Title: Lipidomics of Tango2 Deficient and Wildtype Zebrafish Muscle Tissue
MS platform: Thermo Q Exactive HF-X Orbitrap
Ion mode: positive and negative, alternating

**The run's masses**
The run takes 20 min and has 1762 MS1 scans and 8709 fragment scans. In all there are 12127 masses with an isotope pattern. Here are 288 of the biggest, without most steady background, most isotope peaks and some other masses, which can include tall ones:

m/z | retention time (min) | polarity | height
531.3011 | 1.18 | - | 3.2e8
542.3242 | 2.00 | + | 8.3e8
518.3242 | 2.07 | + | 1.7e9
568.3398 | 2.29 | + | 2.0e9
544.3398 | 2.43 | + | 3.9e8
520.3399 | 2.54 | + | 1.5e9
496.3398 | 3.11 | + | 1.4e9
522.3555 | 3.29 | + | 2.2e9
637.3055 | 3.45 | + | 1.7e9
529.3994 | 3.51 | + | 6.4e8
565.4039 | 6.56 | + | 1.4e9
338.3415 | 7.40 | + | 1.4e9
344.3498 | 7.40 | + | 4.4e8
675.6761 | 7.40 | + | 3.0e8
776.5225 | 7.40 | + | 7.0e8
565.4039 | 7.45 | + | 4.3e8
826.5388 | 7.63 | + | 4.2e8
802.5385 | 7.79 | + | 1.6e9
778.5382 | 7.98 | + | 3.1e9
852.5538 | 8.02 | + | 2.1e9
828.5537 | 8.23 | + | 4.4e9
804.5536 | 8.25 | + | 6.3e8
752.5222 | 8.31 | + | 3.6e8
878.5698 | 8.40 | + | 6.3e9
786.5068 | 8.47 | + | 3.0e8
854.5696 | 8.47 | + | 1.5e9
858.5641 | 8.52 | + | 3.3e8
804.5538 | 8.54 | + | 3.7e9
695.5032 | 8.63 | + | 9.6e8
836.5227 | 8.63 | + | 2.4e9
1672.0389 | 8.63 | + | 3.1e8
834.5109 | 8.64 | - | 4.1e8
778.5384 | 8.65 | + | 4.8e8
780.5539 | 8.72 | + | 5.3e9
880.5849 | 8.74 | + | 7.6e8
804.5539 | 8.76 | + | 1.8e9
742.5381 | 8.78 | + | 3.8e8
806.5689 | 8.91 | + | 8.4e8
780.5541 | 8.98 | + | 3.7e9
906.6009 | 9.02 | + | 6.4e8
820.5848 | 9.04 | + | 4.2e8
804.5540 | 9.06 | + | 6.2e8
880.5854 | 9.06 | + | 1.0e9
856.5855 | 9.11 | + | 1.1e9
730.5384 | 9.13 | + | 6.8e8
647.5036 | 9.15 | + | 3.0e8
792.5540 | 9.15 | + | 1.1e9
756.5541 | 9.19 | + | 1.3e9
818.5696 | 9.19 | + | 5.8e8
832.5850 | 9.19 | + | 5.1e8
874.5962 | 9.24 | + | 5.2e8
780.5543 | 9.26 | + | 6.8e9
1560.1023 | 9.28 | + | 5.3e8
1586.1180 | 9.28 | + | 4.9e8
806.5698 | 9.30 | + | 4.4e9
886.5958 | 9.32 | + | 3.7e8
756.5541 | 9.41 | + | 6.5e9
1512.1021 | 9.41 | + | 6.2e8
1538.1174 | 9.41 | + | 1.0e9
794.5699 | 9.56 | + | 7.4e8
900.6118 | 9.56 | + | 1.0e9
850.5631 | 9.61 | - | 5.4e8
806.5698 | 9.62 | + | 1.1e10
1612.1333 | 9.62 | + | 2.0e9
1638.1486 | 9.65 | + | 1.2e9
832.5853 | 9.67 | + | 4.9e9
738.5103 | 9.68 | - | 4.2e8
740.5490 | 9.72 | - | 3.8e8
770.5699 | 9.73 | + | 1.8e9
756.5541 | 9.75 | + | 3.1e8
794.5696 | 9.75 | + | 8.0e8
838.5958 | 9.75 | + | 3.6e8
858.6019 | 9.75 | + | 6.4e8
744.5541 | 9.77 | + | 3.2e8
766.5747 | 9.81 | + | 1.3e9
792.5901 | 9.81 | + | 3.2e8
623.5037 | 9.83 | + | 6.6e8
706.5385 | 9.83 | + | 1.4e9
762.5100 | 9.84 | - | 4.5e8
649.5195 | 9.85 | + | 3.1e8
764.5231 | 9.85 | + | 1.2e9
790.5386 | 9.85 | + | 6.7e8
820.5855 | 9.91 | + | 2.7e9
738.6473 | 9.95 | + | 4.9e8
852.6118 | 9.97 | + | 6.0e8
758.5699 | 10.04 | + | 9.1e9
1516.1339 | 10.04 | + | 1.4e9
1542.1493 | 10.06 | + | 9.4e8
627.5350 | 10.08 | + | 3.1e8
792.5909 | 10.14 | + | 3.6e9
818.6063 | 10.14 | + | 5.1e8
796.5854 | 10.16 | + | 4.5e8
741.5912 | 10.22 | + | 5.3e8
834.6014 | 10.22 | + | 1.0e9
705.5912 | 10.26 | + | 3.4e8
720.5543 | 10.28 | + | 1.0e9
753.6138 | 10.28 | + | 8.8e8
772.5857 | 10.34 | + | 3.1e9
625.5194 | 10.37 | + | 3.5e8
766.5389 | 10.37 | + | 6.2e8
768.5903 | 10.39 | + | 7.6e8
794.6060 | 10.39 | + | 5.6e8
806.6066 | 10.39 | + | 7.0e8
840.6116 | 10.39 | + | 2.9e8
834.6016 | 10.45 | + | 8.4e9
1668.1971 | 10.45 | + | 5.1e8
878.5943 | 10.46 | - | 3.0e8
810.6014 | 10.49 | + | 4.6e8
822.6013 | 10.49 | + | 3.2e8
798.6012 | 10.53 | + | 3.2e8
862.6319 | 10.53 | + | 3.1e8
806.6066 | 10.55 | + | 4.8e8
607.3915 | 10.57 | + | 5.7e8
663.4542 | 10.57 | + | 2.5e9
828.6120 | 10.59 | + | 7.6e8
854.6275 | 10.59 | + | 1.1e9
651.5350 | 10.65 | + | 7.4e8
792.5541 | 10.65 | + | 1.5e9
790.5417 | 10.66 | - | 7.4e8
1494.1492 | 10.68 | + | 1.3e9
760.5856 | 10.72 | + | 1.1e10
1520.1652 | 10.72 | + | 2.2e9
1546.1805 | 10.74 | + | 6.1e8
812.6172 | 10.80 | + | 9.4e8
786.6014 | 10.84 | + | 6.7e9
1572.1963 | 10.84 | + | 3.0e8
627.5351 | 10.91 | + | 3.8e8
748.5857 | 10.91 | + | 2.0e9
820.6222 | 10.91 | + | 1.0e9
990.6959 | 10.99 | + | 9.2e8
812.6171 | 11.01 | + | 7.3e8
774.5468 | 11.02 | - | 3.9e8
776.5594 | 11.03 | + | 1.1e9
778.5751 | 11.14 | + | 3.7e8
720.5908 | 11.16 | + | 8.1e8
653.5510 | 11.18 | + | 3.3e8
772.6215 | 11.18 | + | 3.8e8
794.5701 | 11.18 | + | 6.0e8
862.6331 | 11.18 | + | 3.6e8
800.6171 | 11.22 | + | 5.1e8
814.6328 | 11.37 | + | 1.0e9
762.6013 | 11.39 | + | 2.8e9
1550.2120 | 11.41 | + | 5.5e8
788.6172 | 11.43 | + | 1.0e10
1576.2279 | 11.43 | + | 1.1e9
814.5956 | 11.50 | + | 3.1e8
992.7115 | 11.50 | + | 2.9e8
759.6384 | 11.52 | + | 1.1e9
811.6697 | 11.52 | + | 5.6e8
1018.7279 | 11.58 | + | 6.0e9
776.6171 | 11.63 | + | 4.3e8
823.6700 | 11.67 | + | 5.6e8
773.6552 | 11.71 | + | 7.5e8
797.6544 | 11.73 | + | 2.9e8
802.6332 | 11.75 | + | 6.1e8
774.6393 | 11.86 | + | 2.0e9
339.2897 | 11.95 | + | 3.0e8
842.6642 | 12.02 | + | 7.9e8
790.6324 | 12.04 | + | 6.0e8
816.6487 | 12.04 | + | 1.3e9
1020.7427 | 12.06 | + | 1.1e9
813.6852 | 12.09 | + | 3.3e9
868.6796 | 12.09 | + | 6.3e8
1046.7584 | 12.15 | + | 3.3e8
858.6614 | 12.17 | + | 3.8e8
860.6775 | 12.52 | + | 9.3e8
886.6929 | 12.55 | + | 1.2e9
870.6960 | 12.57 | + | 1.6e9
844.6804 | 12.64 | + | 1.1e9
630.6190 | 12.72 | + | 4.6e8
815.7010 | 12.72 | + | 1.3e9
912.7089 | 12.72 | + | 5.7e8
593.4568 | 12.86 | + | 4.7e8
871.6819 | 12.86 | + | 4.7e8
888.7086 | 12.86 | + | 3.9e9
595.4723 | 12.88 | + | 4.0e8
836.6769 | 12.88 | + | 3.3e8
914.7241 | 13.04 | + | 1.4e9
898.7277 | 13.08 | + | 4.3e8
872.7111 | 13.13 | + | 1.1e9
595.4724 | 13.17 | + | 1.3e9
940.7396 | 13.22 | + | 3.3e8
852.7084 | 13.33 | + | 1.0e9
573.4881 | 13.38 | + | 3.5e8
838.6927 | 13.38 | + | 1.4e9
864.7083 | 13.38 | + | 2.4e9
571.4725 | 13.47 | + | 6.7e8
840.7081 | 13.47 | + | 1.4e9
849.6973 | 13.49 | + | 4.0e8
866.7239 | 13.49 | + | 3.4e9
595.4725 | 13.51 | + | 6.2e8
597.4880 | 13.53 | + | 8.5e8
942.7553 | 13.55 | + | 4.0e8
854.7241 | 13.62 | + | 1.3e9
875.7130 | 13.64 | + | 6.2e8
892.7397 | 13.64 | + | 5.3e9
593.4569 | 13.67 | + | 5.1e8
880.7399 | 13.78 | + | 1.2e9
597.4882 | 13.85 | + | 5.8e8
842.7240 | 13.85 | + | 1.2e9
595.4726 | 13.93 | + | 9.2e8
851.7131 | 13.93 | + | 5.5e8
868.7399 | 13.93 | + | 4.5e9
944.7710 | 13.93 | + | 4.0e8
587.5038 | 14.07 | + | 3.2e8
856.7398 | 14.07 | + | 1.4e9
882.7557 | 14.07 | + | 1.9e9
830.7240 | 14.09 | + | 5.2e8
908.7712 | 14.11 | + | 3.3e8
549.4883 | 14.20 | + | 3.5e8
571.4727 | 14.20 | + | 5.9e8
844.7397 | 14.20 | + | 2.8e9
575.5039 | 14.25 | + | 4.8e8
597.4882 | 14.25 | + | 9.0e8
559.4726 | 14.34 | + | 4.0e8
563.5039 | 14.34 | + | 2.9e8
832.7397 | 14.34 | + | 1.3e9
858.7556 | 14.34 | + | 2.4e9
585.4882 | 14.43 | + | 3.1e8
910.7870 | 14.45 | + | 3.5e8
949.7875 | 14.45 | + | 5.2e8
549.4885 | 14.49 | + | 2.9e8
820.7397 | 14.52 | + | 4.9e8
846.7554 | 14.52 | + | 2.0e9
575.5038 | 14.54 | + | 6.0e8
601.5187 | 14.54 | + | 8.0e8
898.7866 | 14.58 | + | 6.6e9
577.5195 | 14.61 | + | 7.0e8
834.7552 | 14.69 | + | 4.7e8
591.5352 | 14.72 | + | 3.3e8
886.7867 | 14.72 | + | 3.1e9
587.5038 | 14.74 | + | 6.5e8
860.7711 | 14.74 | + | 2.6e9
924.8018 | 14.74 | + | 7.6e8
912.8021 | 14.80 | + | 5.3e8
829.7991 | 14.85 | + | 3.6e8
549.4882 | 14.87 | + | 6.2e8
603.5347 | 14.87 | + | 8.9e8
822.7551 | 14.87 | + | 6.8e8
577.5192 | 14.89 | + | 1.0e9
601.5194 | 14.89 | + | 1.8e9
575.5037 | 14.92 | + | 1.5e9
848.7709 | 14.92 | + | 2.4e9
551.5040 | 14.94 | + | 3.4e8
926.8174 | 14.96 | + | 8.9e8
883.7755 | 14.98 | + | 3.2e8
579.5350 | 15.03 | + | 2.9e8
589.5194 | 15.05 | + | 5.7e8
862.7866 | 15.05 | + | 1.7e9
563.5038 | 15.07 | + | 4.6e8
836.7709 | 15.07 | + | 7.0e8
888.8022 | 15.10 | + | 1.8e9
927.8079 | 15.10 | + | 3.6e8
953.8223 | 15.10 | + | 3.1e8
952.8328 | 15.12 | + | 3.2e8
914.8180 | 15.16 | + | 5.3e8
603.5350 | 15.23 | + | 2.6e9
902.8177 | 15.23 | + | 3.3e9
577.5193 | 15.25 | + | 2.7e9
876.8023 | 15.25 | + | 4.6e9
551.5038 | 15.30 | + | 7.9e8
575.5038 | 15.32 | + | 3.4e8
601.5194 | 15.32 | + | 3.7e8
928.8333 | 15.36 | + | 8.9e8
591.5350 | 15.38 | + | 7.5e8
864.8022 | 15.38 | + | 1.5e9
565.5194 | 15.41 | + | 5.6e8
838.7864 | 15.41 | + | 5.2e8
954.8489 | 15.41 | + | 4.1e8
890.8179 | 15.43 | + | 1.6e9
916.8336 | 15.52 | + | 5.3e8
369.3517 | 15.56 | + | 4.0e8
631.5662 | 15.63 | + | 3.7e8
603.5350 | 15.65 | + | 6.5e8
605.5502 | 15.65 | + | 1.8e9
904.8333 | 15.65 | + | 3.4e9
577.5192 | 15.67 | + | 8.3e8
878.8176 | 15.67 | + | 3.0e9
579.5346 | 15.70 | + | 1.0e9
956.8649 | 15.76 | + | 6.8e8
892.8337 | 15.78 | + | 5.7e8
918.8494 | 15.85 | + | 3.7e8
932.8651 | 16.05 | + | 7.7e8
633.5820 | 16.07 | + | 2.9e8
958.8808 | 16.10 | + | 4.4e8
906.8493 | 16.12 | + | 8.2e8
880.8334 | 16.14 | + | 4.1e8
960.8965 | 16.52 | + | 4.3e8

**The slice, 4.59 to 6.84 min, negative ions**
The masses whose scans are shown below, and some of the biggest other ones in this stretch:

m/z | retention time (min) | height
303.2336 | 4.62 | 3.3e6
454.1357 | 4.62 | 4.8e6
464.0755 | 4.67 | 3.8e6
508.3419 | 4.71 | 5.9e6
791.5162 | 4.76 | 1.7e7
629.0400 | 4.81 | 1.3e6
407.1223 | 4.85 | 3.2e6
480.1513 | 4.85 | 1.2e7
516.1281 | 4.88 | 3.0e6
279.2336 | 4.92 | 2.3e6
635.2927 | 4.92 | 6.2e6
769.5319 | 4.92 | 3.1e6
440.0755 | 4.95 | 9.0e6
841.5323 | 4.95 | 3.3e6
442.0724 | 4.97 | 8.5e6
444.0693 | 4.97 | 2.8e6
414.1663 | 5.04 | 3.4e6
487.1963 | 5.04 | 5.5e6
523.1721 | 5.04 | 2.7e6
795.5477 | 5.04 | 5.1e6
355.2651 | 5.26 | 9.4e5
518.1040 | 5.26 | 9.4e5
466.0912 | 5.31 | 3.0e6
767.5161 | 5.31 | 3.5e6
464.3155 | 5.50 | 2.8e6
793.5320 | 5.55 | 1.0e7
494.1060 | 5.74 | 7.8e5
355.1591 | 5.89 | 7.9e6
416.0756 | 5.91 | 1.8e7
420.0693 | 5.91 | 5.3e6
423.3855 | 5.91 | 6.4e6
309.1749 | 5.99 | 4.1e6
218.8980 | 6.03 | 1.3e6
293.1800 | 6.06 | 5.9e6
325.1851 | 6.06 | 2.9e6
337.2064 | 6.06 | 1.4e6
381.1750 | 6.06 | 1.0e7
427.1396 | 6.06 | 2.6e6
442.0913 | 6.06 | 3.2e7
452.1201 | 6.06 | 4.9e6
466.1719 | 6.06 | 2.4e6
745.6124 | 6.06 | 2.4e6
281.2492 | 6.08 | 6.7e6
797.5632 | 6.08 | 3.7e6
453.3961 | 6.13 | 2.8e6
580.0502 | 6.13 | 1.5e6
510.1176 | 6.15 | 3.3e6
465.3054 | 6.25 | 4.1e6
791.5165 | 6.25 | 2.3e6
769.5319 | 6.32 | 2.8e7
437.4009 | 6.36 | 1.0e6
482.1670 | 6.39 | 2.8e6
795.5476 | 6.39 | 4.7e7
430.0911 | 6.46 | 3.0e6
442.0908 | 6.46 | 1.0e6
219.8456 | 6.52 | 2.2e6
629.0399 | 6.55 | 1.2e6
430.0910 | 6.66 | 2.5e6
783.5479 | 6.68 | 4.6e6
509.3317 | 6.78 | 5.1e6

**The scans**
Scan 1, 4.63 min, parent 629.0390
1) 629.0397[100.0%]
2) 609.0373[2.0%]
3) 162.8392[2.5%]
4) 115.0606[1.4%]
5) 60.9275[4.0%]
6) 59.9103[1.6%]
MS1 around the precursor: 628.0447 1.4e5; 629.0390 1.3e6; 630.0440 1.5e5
Reads as inorganic or metal-containing ion.

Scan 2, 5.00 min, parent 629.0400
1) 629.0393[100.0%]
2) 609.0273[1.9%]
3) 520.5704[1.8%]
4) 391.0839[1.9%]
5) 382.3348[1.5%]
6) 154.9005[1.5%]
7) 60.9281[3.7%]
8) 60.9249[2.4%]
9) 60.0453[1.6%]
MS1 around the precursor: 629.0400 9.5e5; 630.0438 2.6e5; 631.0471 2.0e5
Reads as inorganic or metal-containing ion. This scan alone may not settle the call.

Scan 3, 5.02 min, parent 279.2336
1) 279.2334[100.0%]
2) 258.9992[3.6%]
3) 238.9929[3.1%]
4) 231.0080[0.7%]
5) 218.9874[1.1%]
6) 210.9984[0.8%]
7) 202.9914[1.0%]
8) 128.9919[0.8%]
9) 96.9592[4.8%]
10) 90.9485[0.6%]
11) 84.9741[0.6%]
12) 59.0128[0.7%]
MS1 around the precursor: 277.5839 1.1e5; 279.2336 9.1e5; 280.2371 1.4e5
Ion formula probably C18H31O2-.

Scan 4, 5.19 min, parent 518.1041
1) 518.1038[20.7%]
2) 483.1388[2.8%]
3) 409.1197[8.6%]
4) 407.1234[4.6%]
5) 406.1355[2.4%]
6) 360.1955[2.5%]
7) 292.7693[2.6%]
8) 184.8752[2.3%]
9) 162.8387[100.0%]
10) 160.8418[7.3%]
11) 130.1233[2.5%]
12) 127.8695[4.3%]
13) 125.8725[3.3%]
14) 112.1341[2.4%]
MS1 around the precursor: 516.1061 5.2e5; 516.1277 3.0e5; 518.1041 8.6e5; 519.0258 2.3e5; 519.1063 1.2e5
Reads as inorganic or metal-containing ion.

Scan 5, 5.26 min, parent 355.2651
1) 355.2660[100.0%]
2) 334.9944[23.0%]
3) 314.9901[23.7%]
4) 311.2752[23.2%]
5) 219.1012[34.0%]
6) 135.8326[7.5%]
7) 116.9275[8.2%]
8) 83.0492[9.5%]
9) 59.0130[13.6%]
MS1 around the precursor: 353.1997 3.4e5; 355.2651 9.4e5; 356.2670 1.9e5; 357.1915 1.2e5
Ion formula probably C24H35O2-.

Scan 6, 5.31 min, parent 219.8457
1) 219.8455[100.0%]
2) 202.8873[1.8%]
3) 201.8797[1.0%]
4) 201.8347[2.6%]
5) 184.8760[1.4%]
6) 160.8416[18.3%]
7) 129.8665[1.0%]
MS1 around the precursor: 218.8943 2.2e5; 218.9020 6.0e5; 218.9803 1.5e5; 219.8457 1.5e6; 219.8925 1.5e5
Reads as inorganic or metal-containing ion.

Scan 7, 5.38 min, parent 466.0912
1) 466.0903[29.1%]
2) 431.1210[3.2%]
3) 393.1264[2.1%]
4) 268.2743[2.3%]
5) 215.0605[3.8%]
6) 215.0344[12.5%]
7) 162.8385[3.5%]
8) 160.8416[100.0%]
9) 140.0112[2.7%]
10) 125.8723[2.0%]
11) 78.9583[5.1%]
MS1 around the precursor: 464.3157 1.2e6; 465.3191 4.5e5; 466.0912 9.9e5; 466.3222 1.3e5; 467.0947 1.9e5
Reads as inorganic or metal-containing ion.

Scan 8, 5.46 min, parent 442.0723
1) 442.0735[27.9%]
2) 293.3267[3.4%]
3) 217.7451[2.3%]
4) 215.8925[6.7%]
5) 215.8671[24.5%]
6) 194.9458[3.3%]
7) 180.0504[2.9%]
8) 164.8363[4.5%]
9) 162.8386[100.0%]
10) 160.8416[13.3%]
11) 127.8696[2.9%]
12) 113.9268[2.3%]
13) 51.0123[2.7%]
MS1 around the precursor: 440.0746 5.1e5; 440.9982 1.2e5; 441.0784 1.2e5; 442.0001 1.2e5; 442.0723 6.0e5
Reads as inorganic or metal-containing ion.

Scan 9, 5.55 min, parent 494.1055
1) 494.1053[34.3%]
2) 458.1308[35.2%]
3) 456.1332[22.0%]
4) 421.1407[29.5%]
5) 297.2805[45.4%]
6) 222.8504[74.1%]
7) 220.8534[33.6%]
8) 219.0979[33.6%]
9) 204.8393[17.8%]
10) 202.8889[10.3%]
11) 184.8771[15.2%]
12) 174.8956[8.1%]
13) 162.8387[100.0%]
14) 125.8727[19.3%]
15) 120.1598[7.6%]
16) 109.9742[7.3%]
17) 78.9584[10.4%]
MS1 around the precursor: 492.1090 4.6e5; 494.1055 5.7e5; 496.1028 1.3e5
Reads as inorganic or metal-containing ion.

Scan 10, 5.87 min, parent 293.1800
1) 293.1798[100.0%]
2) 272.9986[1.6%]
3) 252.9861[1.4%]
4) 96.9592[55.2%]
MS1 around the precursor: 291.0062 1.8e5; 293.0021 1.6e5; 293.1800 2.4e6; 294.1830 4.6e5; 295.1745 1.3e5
Likely formula C14H30O4S ([M-H]-, ion C14H29O4S-).

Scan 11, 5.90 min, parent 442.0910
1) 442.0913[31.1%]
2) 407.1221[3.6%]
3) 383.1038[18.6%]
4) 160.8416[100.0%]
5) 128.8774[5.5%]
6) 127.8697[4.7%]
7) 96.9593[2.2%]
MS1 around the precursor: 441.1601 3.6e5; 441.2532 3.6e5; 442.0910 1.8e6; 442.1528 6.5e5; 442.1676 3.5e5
Reads as inorganic or metal-containing ion. This scan alone may not settle the call.

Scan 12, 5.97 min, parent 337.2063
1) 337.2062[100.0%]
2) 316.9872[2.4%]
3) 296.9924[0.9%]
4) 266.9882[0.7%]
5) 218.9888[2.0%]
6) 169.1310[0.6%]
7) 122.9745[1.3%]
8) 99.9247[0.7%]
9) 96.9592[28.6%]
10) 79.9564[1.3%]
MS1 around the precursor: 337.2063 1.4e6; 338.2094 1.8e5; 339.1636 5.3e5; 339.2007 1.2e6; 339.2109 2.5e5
The ion is C16H33O5S-.

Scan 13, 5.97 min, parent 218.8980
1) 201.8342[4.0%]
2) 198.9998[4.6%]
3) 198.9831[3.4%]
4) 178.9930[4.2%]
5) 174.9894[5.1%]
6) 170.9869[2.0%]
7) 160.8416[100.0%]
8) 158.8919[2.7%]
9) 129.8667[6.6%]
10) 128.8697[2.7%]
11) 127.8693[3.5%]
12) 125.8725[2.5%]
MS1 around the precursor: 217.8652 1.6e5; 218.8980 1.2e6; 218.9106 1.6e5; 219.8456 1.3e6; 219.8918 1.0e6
Reads as inorganic or metal-containing ion.

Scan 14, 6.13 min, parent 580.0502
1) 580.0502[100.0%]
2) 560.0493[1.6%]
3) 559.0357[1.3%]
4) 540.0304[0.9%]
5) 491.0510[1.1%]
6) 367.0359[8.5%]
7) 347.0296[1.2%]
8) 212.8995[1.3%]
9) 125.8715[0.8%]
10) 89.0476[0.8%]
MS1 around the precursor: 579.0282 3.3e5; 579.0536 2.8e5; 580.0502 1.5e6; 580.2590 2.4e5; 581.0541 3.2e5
Formula only (level 4): C24H13F2N7O7S, [M-H]-.
Peak assignments: 580.0502: C24H12F2N7O7S- (precursor); 540.0304: C22H10F2N6O7S-•; 491.0510: C23H11F2N5O4S-•

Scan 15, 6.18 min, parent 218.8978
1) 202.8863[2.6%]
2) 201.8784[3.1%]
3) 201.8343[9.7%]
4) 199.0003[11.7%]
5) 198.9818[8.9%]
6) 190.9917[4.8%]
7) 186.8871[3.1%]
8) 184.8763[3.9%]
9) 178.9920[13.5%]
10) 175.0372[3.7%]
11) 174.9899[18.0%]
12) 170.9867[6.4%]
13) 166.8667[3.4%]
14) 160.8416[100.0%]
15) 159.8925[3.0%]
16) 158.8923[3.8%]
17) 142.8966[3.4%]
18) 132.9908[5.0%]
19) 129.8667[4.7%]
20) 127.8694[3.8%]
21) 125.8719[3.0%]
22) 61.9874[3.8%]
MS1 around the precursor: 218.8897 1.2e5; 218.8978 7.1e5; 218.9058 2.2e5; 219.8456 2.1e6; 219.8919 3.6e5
Reads as inorganic or metal-containing ion.

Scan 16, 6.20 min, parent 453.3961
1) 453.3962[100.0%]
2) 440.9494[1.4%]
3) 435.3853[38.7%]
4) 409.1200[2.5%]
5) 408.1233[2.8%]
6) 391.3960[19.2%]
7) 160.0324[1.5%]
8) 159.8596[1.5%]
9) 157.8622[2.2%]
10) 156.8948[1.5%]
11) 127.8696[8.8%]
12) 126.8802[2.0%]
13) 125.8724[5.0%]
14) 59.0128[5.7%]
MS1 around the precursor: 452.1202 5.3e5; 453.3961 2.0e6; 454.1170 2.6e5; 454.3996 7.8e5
Likely formula C28H54O4 ([M-H]-, ion C28H53O4-). Class: Fatty Acyls.
Peak assignments: 453.3962: C28H53O4- (precursor); 435.3853: C28H51O3- (H2O lost); 391.3960: C27H51O- (CH2O3 lost)

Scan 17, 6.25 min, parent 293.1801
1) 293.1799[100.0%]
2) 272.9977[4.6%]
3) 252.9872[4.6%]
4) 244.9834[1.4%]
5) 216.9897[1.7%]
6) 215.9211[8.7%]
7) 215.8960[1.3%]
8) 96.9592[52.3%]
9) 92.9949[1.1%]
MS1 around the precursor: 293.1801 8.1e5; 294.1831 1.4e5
Likely formula C14H30O4S ([M-H]-, ion C14H29O4S-).

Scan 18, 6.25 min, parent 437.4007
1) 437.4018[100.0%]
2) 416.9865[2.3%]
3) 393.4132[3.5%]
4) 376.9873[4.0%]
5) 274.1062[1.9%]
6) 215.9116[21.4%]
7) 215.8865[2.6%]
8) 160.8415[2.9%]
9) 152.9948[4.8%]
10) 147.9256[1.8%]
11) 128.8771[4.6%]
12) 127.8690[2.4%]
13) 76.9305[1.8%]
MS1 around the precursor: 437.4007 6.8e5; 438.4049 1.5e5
Ion formula probably C28H53O3-.

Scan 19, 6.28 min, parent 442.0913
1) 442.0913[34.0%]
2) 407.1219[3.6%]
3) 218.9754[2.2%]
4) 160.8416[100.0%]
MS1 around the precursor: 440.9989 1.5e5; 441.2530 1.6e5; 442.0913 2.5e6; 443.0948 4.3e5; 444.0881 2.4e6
Reads as inorganic or metal-containing ion. This scan alone may not settle the call.

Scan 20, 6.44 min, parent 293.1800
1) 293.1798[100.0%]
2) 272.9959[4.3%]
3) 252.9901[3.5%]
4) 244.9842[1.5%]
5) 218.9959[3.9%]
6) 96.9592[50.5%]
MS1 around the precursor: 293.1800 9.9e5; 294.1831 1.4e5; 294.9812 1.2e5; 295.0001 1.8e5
Likely formula C14H30O4S ([M-H]-, ion C14H29O4S-).

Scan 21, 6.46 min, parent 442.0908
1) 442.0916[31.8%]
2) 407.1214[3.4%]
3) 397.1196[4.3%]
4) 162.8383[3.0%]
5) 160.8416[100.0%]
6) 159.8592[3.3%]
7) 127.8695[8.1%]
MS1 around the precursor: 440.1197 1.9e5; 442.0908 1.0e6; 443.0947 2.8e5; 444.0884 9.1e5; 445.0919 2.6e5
Reads as inorganic or metal-containing ion.

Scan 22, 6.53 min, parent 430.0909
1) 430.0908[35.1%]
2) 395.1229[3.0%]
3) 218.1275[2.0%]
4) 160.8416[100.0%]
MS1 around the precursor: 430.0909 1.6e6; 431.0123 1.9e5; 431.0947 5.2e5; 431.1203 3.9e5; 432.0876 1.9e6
Reads as inorganic or metal-containing ion.

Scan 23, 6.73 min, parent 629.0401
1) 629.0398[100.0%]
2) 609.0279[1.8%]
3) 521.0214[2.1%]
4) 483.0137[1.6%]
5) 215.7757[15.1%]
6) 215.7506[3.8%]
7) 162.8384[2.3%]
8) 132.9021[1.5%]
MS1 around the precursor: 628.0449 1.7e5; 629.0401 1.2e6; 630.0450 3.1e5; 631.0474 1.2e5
Reads as inorganic or metal-containing ion.

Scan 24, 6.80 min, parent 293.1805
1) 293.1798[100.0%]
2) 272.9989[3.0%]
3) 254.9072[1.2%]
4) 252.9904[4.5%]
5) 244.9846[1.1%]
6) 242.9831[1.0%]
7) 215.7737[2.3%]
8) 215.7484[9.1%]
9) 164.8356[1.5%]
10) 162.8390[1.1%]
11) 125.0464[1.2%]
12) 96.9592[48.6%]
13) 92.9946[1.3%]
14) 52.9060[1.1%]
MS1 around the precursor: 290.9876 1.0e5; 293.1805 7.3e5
Likely formula C14H30O4S ([M-H]-, ion C14H29O4S-).

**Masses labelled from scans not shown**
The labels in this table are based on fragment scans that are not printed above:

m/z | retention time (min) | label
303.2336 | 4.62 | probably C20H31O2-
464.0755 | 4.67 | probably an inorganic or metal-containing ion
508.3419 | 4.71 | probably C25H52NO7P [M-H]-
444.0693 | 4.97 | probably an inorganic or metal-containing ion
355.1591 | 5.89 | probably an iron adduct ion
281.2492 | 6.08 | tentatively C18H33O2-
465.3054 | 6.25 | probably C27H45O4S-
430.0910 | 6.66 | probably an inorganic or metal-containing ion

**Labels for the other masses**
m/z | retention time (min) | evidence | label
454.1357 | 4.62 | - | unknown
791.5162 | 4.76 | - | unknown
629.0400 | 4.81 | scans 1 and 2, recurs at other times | probably an inorganic or metal-containing ion (perhaps background, or a peak's tail)
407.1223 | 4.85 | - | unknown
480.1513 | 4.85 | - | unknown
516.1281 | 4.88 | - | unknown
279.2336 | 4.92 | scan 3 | tentatively C18H31O2-
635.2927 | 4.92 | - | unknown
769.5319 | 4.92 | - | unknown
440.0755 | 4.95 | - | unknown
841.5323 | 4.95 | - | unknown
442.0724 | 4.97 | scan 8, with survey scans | probably an isotope peak of 440.0755
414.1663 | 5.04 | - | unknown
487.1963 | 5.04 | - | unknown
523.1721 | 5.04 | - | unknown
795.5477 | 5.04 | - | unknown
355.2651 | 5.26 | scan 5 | tentatively C24H35O2-
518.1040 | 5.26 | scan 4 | probably an inorganic or metal-containing ion
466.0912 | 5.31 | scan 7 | probably an inorganic or metal-containing ion
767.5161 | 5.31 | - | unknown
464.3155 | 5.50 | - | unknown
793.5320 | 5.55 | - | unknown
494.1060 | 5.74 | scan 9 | probably an inorganic or metal-containing ion
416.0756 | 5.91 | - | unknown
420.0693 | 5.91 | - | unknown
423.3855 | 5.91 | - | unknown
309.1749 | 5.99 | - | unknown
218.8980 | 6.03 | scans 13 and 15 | probably an inorganic or metal-containing ion
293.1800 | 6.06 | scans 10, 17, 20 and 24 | probably C14H30O4S [M-H]-
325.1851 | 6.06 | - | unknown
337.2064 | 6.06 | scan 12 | probably C16H33O5S-
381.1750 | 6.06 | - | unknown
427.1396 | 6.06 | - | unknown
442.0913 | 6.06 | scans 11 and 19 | probably an inorganic or metal-containing ion
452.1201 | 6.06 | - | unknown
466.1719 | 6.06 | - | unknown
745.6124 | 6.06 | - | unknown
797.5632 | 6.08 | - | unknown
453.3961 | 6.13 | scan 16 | probably C28H54O4 [M-H]-
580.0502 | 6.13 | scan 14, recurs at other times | probably C24H13F2N7O7S [M-H]- (perhaps background, or a peak's tail)
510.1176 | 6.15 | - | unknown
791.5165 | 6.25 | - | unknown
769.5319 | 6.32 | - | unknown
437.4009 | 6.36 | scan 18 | tentatively C28H53O3-
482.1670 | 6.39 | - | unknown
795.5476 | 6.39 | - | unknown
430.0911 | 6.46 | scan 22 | probably an inorganic or metal-containing ion
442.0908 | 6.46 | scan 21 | probably an inorganic or metal-containing ion
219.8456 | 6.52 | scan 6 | probably an inorganic or metal-containing ion
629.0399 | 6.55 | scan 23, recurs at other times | probably an inorganic or metal-containing ion (perhaps background, or a peak's tail)
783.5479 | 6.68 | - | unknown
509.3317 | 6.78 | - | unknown